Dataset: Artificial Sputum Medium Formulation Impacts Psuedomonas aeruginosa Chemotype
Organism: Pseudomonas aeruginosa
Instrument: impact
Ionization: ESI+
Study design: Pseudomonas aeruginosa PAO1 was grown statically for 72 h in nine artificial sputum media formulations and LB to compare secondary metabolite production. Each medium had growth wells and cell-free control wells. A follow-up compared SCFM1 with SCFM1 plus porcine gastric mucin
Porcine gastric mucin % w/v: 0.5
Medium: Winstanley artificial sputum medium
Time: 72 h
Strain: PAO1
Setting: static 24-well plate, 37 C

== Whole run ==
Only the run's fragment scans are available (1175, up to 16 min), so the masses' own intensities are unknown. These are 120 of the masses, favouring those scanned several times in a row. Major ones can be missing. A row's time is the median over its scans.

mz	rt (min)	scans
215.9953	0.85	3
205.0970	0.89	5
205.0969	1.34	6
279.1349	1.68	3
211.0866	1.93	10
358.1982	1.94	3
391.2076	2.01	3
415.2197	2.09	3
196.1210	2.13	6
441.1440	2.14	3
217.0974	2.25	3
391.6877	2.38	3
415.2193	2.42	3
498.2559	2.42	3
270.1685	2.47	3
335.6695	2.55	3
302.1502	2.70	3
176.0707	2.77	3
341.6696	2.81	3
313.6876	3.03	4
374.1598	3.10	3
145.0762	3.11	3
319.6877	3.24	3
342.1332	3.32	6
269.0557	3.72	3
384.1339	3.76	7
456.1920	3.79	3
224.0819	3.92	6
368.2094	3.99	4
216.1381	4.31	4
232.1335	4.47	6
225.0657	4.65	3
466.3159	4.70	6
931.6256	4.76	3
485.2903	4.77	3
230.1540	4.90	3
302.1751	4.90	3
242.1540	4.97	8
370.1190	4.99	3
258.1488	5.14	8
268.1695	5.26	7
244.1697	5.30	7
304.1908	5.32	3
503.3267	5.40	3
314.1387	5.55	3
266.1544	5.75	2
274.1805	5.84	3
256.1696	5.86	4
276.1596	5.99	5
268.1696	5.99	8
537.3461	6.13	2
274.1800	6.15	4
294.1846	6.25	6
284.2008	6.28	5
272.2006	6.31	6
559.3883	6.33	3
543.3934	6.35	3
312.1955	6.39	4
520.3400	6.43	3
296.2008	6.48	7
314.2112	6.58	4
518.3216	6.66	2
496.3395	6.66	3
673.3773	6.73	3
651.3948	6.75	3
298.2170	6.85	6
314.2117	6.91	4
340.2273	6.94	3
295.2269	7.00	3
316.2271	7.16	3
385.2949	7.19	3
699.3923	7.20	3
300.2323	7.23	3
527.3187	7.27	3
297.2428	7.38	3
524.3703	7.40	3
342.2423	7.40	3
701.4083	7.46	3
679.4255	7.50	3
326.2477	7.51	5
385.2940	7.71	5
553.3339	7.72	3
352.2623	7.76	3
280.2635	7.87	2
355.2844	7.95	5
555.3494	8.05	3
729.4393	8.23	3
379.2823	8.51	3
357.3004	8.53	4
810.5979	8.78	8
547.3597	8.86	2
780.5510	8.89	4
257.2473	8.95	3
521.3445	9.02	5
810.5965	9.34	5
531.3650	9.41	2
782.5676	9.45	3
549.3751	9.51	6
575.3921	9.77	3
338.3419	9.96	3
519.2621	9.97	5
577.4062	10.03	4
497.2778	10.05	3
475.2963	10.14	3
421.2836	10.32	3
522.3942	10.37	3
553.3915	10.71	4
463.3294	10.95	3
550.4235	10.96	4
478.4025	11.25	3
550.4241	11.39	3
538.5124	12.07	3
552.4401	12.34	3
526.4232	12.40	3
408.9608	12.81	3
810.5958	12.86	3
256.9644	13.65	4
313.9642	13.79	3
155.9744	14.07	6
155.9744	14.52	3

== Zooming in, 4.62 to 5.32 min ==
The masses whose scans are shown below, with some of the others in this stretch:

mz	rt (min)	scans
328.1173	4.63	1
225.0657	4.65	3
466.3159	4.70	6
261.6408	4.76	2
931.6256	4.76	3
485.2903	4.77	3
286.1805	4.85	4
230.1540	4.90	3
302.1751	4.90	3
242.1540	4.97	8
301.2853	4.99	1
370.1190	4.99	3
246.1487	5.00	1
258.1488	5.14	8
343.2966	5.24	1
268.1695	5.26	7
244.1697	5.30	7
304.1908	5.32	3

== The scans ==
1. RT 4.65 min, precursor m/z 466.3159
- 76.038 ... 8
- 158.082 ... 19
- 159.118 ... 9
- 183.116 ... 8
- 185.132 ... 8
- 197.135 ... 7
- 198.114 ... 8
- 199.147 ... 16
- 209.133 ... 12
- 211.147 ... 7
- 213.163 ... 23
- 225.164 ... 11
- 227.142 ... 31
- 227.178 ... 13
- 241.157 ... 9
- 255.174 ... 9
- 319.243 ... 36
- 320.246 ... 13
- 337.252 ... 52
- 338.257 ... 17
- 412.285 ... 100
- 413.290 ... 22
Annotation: Likely glycocholic acid, CC(CCC(=O)NCC(=O)O)C1CCC2C3C(O)CC4CC(O)CCC4(C)C3CC(O)C12C (C26H43NO6, [M+H]+). Confidence 0.88. Class: Steroids and steroid derivatives.
Ranked candidates for C26H43NO6 [M+H]+:
glycocholic acid, CC(CCC(=O)NCC(=O)O)C1CCC2C3C(O)CC4CC(O)CCC4(C)C3CC(O)C12C: 0.88
none of these: 0.12
Peak assignments:
412.285: C26H38NO3+
337.252: C24H33O+
319.243: C24H31+
255.174: C18H23O+
225.164: C17H21+
213.163: C16H21+
209.133: C16H17+
185.132: C14H17+
183.116: C14H15+
76.038: C2H6NO2+

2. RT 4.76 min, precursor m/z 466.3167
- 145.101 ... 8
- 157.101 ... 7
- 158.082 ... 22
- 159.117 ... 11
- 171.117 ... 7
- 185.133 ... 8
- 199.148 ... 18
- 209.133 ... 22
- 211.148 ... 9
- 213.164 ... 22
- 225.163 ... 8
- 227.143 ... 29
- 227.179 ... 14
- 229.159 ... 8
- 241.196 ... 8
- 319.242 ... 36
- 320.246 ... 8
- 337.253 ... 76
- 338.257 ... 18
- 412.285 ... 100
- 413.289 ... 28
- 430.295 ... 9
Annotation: Putatively glycocholic acid (C26H43NO6, [M+H]+): CC(CCC(O)=NCC(=O)O)C1CCC2C3C(O)CC4CC(O)CCC4(C)C3CC(O)C12C. Class: Lipids and lipid-like molecules / Steroids and steroid derivatives.
Peak assignments:
412.285: C26H38NO3+
337.253: C24H33O+
319.242: C24H31+
241.196: C18H25+
229.159: C16H21O+
227.179: C17H23+
227.143: C16H19O+
225.163: C17H21+
213.164: C16H21+
211.148: C16H19+
209.133: C16H17+
199.148: C15H19+
185.133: C14H17+
171.117: C13H15+
159.117: C12H15+
158.082: C7H12NO3+ (piece *C(C)CCC(O)=NCC(=O)O)
157.101: C12H13+
145.101: C11H13+

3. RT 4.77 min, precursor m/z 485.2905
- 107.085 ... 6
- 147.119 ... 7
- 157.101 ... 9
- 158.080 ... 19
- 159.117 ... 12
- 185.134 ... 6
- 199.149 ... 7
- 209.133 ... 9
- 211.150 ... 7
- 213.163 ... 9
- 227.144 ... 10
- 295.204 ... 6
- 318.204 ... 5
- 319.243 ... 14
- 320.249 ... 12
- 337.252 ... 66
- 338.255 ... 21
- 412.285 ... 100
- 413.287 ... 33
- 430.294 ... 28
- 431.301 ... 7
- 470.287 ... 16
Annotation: Ion formula probably C29H41O6+. The call may need more than this one scan.

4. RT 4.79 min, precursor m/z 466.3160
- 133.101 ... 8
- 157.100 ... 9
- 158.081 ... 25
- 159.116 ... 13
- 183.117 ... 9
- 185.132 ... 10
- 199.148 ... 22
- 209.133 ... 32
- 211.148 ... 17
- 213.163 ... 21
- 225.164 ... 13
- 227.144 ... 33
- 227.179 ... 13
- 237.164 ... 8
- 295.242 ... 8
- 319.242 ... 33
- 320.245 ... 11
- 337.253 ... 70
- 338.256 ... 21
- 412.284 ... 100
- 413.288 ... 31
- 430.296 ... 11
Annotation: [M+H]+, C26H43NO6, OC1CC2C(C(O)CC3CC(O)CCC32C)C2CCC(C(C)CCC(O)=NCC(=O)O)C12C, glycocholic acid [level 2].
Peak assignments:
412.284: C26H38NO3+
337.253: C24H33O+
319.242: C24H31+
237.164: C18H21+
227.179: C17H23+
227.144: C16H19O+
225.164: C17H21+
213.163: C16H21+
211.148: C16H19+
209.133: C16H17+
199.148: C15H19+
185.132: C14H17+
183.117: C14H15+
159.116: C12H15+
158.081: C7H12NO3+ (piece *C(C)CCC(O)=NCC(=O)O)
157.100: C12H13+
133.101: C10H13+

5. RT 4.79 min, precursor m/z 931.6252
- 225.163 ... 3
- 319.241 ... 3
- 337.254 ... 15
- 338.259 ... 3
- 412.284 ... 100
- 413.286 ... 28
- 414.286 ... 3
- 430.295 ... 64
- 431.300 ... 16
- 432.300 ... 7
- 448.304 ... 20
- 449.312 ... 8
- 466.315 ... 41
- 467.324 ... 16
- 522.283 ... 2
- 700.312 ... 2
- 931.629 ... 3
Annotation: Comes out with scan 1, and together they fit one molecule, C26H43NO6, as [M+H]+ there and [2M+H]+ here. The ion is then C52H87N2O12+.
Peak assignments:
931.629: C52H87N2O12+ (precursor)
467.324: C26H45NO6+•
466.315: C26H44NO6+
449.312: C23H45O8+
448.304: C26H42NO5+
430.295: C26H40NO4+
412.284: C26H38NO3+
337.254: C24H33O+

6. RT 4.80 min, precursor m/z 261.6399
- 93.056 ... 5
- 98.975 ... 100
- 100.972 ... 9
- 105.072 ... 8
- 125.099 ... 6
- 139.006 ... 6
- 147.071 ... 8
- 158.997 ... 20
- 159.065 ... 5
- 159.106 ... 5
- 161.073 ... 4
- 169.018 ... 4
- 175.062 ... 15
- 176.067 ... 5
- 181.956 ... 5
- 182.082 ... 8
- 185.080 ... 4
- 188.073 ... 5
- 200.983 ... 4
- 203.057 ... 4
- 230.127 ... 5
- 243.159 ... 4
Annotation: Reads as inorganic or metal-containing ion. A better scan would help confirm this. Confidence 0.78.

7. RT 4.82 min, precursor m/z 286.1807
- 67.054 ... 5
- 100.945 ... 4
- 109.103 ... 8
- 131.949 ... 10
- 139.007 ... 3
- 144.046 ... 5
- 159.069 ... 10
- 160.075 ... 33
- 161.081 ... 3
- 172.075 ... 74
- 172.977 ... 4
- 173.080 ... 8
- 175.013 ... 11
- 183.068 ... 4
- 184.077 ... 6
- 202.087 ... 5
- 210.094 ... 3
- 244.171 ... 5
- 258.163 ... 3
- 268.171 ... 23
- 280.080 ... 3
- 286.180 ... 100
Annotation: Likely formula C18H23NO2 ([M+H]+, ion C18H24NO2+). A better scan would help confirm this. Confidence 0.74.
Peak assignments:
286.180: C18H24NO2+ (precursor)
202.087: C12H12NO2+
172.075: C11H10NO+
160.075: C10H10NO+
67.054: C5H7+

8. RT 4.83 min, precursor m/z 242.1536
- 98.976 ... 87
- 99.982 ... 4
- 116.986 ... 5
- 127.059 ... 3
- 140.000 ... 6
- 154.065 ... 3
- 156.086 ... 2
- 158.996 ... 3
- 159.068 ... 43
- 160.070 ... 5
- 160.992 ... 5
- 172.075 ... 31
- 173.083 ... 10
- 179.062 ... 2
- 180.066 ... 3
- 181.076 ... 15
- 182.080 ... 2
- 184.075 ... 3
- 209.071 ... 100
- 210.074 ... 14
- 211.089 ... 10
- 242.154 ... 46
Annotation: Ion formula C16H20NO+; adduct and structure open. Much of the strong signal is not assigned to this ion.

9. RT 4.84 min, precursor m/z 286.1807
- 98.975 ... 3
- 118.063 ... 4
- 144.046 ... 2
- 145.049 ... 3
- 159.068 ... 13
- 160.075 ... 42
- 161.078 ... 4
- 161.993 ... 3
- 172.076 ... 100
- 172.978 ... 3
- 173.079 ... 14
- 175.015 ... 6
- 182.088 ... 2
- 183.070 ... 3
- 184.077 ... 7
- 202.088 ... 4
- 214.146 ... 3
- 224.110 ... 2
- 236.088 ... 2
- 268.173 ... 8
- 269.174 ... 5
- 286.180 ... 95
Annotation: Likely formula C18H23NO2 ([M+H]+, ion C18H24NO2+). A better scan would help confirm this. Confidence 0.75.
Peak assignments:
286.180: C18H24NO2+ (precursor)
172.076: C11H10NO+
160.075: C10H10NO+
159.068: C10H9NO+•

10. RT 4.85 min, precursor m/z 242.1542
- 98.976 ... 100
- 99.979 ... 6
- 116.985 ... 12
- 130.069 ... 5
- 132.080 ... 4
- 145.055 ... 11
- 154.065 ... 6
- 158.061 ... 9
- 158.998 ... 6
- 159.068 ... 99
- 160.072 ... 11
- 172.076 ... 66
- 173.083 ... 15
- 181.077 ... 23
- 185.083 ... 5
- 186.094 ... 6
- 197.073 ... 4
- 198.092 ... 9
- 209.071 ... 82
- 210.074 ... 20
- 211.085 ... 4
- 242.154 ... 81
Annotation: Ion formula C16H20NO+; adduct and structure open.

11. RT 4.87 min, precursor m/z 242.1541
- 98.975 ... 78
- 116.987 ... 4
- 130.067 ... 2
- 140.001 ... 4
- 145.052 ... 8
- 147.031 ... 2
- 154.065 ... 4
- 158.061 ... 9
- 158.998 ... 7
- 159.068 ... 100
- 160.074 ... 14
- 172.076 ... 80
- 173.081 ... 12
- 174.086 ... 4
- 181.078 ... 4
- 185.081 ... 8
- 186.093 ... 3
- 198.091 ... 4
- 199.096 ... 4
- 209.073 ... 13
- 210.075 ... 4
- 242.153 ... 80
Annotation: Ion formula C16H20NO+; adduct and structure open. Confidence 0.97.
Peak assignments:
242.153: C16H20NO+ (precursor)
198.091: C13H12NO+
172.076: C11H10NO+
159.068: C10H9NO+•

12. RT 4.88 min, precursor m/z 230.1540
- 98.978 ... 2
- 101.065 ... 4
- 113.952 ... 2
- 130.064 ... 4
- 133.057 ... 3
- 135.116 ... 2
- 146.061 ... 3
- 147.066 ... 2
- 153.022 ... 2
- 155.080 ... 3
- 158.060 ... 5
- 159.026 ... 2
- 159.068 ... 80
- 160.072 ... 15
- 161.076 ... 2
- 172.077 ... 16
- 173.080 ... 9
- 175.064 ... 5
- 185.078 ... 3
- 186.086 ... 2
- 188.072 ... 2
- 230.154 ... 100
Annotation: Likely formula C15H19NO ([M+H]+, ion C15H20NO+). A better scan would help confirm this. Confidence 0.90.
Ranked candidates for C15H19NO [M+H]+:
2-hexyl-1H-quinolin-4-one, CCCCCCc1cc(=O)c2ccccc2[nH]1 (in silico): 0.10
none of these: 0.90
Peak assignments:
230.154: C15H20NO+ (precursor)
159.068: C10H9NO+•
158.060: C10H8NO+
130.064: C9H8N+

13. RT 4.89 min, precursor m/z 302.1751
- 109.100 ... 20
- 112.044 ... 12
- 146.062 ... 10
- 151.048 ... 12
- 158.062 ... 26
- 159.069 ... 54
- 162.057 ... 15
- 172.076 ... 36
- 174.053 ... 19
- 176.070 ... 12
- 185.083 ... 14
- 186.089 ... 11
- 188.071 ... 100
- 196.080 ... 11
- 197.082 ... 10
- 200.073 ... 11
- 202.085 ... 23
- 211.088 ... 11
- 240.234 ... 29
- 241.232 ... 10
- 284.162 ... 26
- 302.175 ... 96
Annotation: Likely formula C18H23NO3 ([M+H]+, ion C18H24NO3+). A better scan would help confirm this. Confidence 0.85.
Ranked candidates for C18H23NO3 [M+H]+:
CC(=O)CCCCCCCc1cc(=O)c2ccccc2n1O (in silico): 0.08
CCCCCCCC1OC1c1cc(=O)c2ccccc2n1O (in silico): 0.04
O=c1cc(C=CCCCCCCCO)n(O)c2ccccc12 (in silico): 0.03
none of these: 0.85
Peak assignments:
302.175: C18H24NO3+ (precursor)
188.071: C11H10NO2+
185.083: C12H11NO+•
176.070: C10H10NO2+
172.076: C11H10NO+
159.069: C10H9NO+•
109.100: C8H13+

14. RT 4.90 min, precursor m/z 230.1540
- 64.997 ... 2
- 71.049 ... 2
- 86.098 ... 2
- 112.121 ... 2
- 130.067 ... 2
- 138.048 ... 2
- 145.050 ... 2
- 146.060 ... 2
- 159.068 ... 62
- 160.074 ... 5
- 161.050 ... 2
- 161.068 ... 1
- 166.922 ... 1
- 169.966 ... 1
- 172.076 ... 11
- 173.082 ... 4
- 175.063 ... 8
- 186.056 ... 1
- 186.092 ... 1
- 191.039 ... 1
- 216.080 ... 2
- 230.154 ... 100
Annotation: Likely formula C15H19NO ([M+H]+, ion C15H20NO+). A better scan would help confirm this. Confidence 0.91.
Ranked candidates for C15H19NO [M+H]+:
2-hexyl-1H-quinolin-4-one, CCCCCCc1cc(=O)c2ccccc2[nH]1 (in silico): 0.16
none of these: 0.84
Peak assignments:
230.154: C15H20NO+ (precursor)
172.076: C11H10NO+
159.068: C10H9NO+•

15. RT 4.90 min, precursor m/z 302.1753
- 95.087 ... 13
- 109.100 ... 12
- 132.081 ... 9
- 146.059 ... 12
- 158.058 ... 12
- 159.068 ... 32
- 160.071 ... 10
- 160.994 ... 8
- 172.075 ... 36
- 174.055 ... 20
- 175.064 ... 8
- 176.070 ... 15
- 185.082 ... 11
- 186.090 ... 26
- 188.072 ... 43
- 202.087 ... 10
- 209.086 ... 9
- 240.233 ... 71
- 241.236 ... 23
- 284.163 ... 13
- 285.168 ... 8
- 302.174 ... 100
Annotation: Ion formula C18H24NO3+; adduct and structure open. A better scan would help confirm this.

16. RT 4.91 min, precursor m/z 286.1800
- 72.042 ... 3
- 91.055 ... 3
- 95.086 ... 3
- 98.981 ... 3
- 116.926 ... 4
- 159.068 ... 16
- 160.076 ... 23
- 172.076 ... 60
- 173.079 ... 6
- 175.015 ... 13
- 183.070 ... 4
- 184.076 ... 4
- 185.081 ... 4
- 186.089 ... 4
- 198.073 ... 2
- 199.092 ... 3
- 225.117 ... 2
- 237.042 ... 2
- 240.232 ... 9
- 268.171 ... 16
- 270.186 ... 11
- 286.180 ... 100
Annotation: Likely formula C18H23NO2 ([M+H]+, ion C18H24NO2+). Confidence 0.98. Class: Quinolines and derivatives.
Ranked candidates for C18H23NO2 [M+H]+:
CC(=O)CCCCCCCc1cc(=O)c2ccccc2[nH]1: 0.23
CCCCCCC(=O)CCc1cc(=O)c2ccccc2[nH]1 (in silico): 0.04
none of these: 0.73
Peak assignments:
286.180: C18H24NO2+ (precursor)
184.076: C12H10NO+
172.076: C11H10NO+
160.076: C10H10NO+
159.068: C10H9NO+•
95.086: C7H11+
91.055: C7H7+

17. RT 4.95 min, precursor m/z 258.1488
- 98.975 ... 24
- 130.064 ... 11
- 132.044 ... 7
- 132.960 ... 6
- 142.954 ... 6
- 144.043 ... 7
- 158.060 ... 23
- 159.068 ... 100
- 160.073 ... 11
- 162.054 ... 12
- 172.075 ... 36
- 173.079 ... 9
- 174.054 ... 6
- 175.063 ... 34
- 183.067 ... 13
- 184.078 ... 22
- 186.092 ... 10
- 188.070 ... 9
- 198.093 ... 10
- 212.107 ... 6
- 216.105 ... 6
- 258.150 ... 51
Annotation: Likely formula C16H19NO2 ([M+H]+, ion C16H20NO2+). Confidence 0.95. Class: Quinolines and derivatives.
Peak assignments:
258.150: C16H20NO2+ (precursor)
212.107: C14H14NO+
188.070: C11H10NO2+
186.092: C12H12NO+
175.063: C10H9NO2+•
174.054: C10H8NO2+
172.075: C11H10NO+
162.054: C9H8NO2+
159.068: C10H9NO+•
158.060: C10H8NO+
144.043: C9H6NO+
132.044: C8H6NO+
130.064: C9H8N+

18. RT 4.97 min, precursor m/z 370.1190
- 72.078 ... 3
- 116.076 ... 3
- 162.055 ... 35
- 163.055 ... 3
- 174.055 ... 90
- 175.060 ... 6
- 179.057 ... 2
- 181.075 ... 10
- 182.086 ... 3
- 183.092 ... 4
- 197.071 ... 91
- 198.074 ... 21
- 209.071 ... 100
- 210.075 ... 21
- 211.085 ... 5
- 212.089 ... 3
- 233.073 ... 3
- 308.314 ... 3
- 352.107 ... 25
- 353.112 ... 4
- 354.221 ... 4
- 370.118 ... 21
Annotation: Losses from the precursor: H2O to 352.107.

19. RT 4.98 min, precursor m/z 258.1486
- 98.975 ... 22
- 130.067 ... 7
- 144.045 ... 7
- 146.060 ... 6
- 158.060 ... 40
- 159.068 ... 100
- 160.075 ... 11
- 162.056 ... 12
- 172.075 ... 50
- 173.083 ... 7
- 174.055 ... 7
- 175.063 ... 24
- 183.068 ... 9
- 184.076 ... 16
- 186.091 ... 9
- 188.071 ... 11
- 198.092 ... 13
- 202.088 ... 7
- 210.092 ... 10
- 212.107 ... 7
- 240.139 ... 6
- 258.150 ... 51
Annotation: Likely formula C16H19NO2 ([M+H]+, ion C16H20NO2+). Confidence 0.96.
Peak assignments:
258.150: C16H20NO2+ (precursor)
240.139: C16H18NO+
212.107: C14H14NO+
210.092: C14H12NO+
198.092: C13H12NO+
188.071: C11H10NO2+
186.091: C12H12NO+
184.076: C12H10NO+
175.063: C10H9NO2+•
174.055: C10H8NO2+
172.075: C11H10NO+
160.075: C10H10NO+
159.068: C10H9NO+•
158.060: C10H8NO+
146.060: C9H8NO+
144.045: C9H6NO+

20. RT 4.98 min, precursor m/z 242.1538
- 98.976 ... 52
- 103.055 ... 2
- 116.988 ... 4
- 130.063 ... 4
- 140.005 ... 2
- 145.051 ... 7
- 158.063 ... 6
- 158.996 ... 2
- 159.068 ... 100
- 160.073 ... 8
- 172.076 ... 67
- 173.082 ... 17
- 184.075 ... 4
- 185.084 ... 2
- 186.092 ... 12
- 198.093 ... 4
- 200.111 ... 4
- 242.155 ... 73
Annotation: Ion formula C16H20NO+; adduct and structure open. Confidence 0.94. Class: Quinolines and derivatives.
Peak assignments:
242.155: C16H20NO+ (precursor)
186.092: C12H12NO+
184.075: C12H10NO+
172.076: C11H10NO+
159.068: C10H9NO+•

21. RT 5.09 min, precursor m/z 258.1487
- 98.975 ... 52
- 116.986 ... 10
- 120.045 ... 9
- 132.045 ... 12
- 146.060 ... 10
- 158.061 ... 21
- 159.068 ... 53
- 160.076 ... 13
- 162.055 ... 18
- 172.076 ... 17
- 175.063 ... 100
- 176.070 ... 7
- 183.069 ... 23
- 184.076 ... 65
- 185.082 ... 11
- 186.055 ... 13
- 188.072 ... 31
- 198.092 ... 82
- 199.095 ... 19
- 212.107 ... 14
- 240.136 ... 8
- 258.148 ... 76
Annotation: Ion C16H20NO2+; neutral C16H19NO2, RDBE 8; structure open.
Peak assignments:
258.148: C16H20NO2+ (precursor)
212.107: C14H14NO+
198.092: C13H12NO+
188.072: C11H10NO2+
186.055: C11H8NO2+
184.076: C12H10NO+
176.070: C10H10NO2+
175.063: C10H9NO2+•
172.076: C11H10NO+
162.055: C9H8NO2+
160.076: C10H10NO+
159.068: C10H9NO+•
158.061: C10H8NO+
146.060: C9H8NO+
132.045: C8H6NO+

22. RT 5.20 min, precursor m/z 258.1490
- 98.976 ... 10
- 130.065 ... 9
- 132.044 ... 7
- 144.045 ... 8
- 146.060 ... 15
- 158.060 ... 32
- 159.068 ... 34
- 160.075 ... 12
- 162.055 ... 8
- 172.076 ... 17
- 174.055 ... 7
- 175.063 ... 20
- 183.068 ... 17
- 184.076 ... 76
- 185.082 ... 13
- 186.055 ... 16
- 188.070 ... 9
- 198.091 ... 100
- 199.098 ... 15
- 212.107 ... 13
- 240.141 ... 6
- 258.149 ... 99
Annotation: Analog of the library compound (CCCCCC=CCc1c(C)c(O)c2ccccc2[n+]1[O-]); mass difference -28.0313, -C2H4. Ion C16H20NO2+, neutral C16H19NO2.
Peak assignments:
258.149: C16H20NO2+ (precursor)
212.107: C14H14NO+
198.091: C13H12NO+
188.070: C11H10NO2+
186.055: C11H8NO2+
184.076: C12H10NO+
183.068: C12H9NO+•
175.063: C10H9NO2+•
174.055: C10H8NO2+
172.076: C11H10NO+
162.055: C9H8NO2+
160.075: C10H10NO+
159.068: C10H9NO+•
158.060: C10H8NO+
146.060: C9H8NO+
144.045: C9H6NO+
132.044: C8H6NO+
130.065: C9H8N+

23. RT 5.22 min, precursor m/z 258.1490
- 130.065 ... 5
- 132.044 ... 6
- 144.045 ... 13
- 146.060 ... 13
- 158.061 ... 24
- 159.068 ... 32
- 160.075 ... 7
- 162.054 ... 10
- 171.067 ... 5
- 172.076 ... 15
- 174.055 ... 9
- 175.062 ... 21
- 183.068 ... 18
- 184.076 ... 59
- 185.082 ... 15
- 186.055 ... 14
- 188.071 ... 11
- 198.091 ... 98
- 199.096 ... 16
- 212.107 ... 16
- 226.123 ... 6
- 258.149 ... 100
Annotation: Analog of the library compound (CCCCCC=CCc1c(C)c(O)c2ccccc2[n+]1[O-]); mass difference -28.0313, -C2H4. Formula C16H19NO2, [M+H]+. The scaffold is a hypothesis.
Peak assignments:
258.149: C16H20NO2+ (precursor)
226.123: C15H16NO+
212.107: C14H14NO+
198.091: C13H12NO+
188.071: C11H10NO2+
186.055: C11H8NO2+
184.076: C12H10NO+
183.068: C12H9NO+•
175.062: C10H9NO2+•
174.055: C10H8NO2+
172.076: C11H10NO+
162.054: C9H8NO2+
160.075: C10H10NO+
159.068: C10H9NO+•
158.061: C10H8NO+
146.060: C9H8NO+
144.045: C9H6NO+
132.044: C8H6NO+
130.065: C9H8N+

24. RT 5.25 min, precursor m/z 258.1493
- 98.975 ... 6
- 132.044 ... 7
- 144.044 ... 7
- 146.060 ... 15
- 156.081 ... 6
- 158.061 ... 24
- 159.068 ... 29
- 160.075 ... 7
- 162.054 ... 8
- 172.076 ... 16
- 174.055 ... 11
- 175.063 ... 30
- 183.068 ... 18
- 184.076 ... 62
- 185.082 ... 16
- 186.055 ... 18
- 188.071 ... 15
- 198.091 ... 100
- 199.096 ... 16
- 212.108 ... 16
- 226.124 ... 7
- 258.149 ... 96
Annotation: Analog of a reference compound (CCCCCC=CCc1c(C)c(O)c2ccccc2[n+]1[O-]); mass difference -28.0313, -C2H4. Formula C16H19NO2, [M+H]+. The scaffold is a hypothesis.
Peak assignments:
258.149: C16H20NO2+ (precursor)
212.108: C14H14NO+
198.091: C13H12NO+
188.071: C11H10NO2+
186.055: C11H8NO2+
184.076: C12H10NO+
183.068: C12H9NO+•
175.063: C10H9NO2+•
174.055: C10H8NO2+
172.076: C11H10NO+
162.054: C9H8NO2+
160.075: C10H10NO+
159.068: C10H9NO+•
158.061: C10H8NO+
156.081: C11H10N+
146.060: C9H8NO+
144.044: C9H6NO+
132.044: C8H6NO+

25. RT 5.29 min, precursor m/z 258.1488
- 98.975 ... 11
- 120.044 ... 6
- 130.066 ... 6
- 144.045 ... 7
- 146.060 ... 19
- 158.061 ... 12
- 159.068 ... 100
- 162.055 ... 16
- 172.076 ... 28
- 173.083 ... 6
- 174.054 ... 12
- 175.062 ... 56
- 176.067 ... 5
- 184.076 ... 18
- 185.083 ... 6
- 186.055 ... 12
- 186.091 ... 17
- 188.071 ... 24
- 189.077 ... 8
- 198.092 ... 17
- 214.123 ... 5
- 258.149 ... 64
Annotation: Likely formula C16H19NO2 ([M+H]+, ion C16H20NO2+). Confidence 0.93. Class: Quinolines and derivatives.
Peak assignments:
258.149: C16H20NO2+ (precursor)
214.123: C14H16NO+
198.092: C13H12NO+
188.071: C11H10NO2+
186.091: C12H12NO+
186.055: C11H8NO2+
184.076: C12H10NO+
175.062: C10H9NO2+•
174.054: C10H8NO2+
172.076: C11H10NO+
162.055: C9H8NO2+
159.068: C10H9NO+•
158.061: C10H8NO+
146.060: C9H8NO+
144.045: C9H6NO+
120.044: C7H6NO+

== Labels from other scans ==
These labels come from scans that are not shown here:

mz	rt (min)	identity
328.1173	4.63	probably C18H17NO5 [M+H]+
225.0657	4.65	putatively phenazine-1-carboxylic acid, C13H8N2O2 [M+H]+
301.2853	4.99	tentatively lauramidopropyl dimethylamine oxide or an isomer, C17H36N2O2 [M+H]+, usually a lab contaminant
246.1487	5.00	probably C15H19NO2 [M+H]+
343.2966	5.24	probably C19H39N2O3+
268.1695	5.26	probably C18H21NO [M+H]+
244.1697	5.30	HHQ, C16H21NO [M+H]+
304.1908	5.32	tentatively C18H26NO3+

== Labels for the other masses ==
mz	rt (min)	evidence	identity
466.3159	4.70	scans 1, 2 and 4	likely glycocholic acid, C26H43NO6 [M+H]+
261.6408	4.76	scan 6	probably an inorganic or metal-containing ion
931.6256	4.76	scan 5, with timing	probably [2M+H]+ of the molecule that gives 466.3159 (likely glycocholic acid)
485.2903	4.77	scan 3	tentatively C29H41O6+
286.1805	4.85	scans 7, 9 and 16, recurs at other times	probably C18H23NO2 [M+H]+ (perhaps background, or a peak's tail)
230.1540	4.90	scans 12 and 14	probably C15H19NO [M+H]+
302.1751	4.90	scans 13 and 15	probably C18H23NO3 [M+H]+
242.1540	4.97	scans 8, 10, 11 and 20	probably C16H20NO+ (the spectrum may be mixed)
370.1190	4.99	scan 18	unlabelled
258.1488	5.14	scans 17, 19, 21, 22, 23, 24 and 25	probably C16H19NO2 [M+H]+

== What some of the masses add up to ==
- At 4.70 min, 2 masses probably come from one molecule, likely glycocholic acid (C26H43NO6): 466.3159 [M+H]+ and 931.6256 [2M+H]+.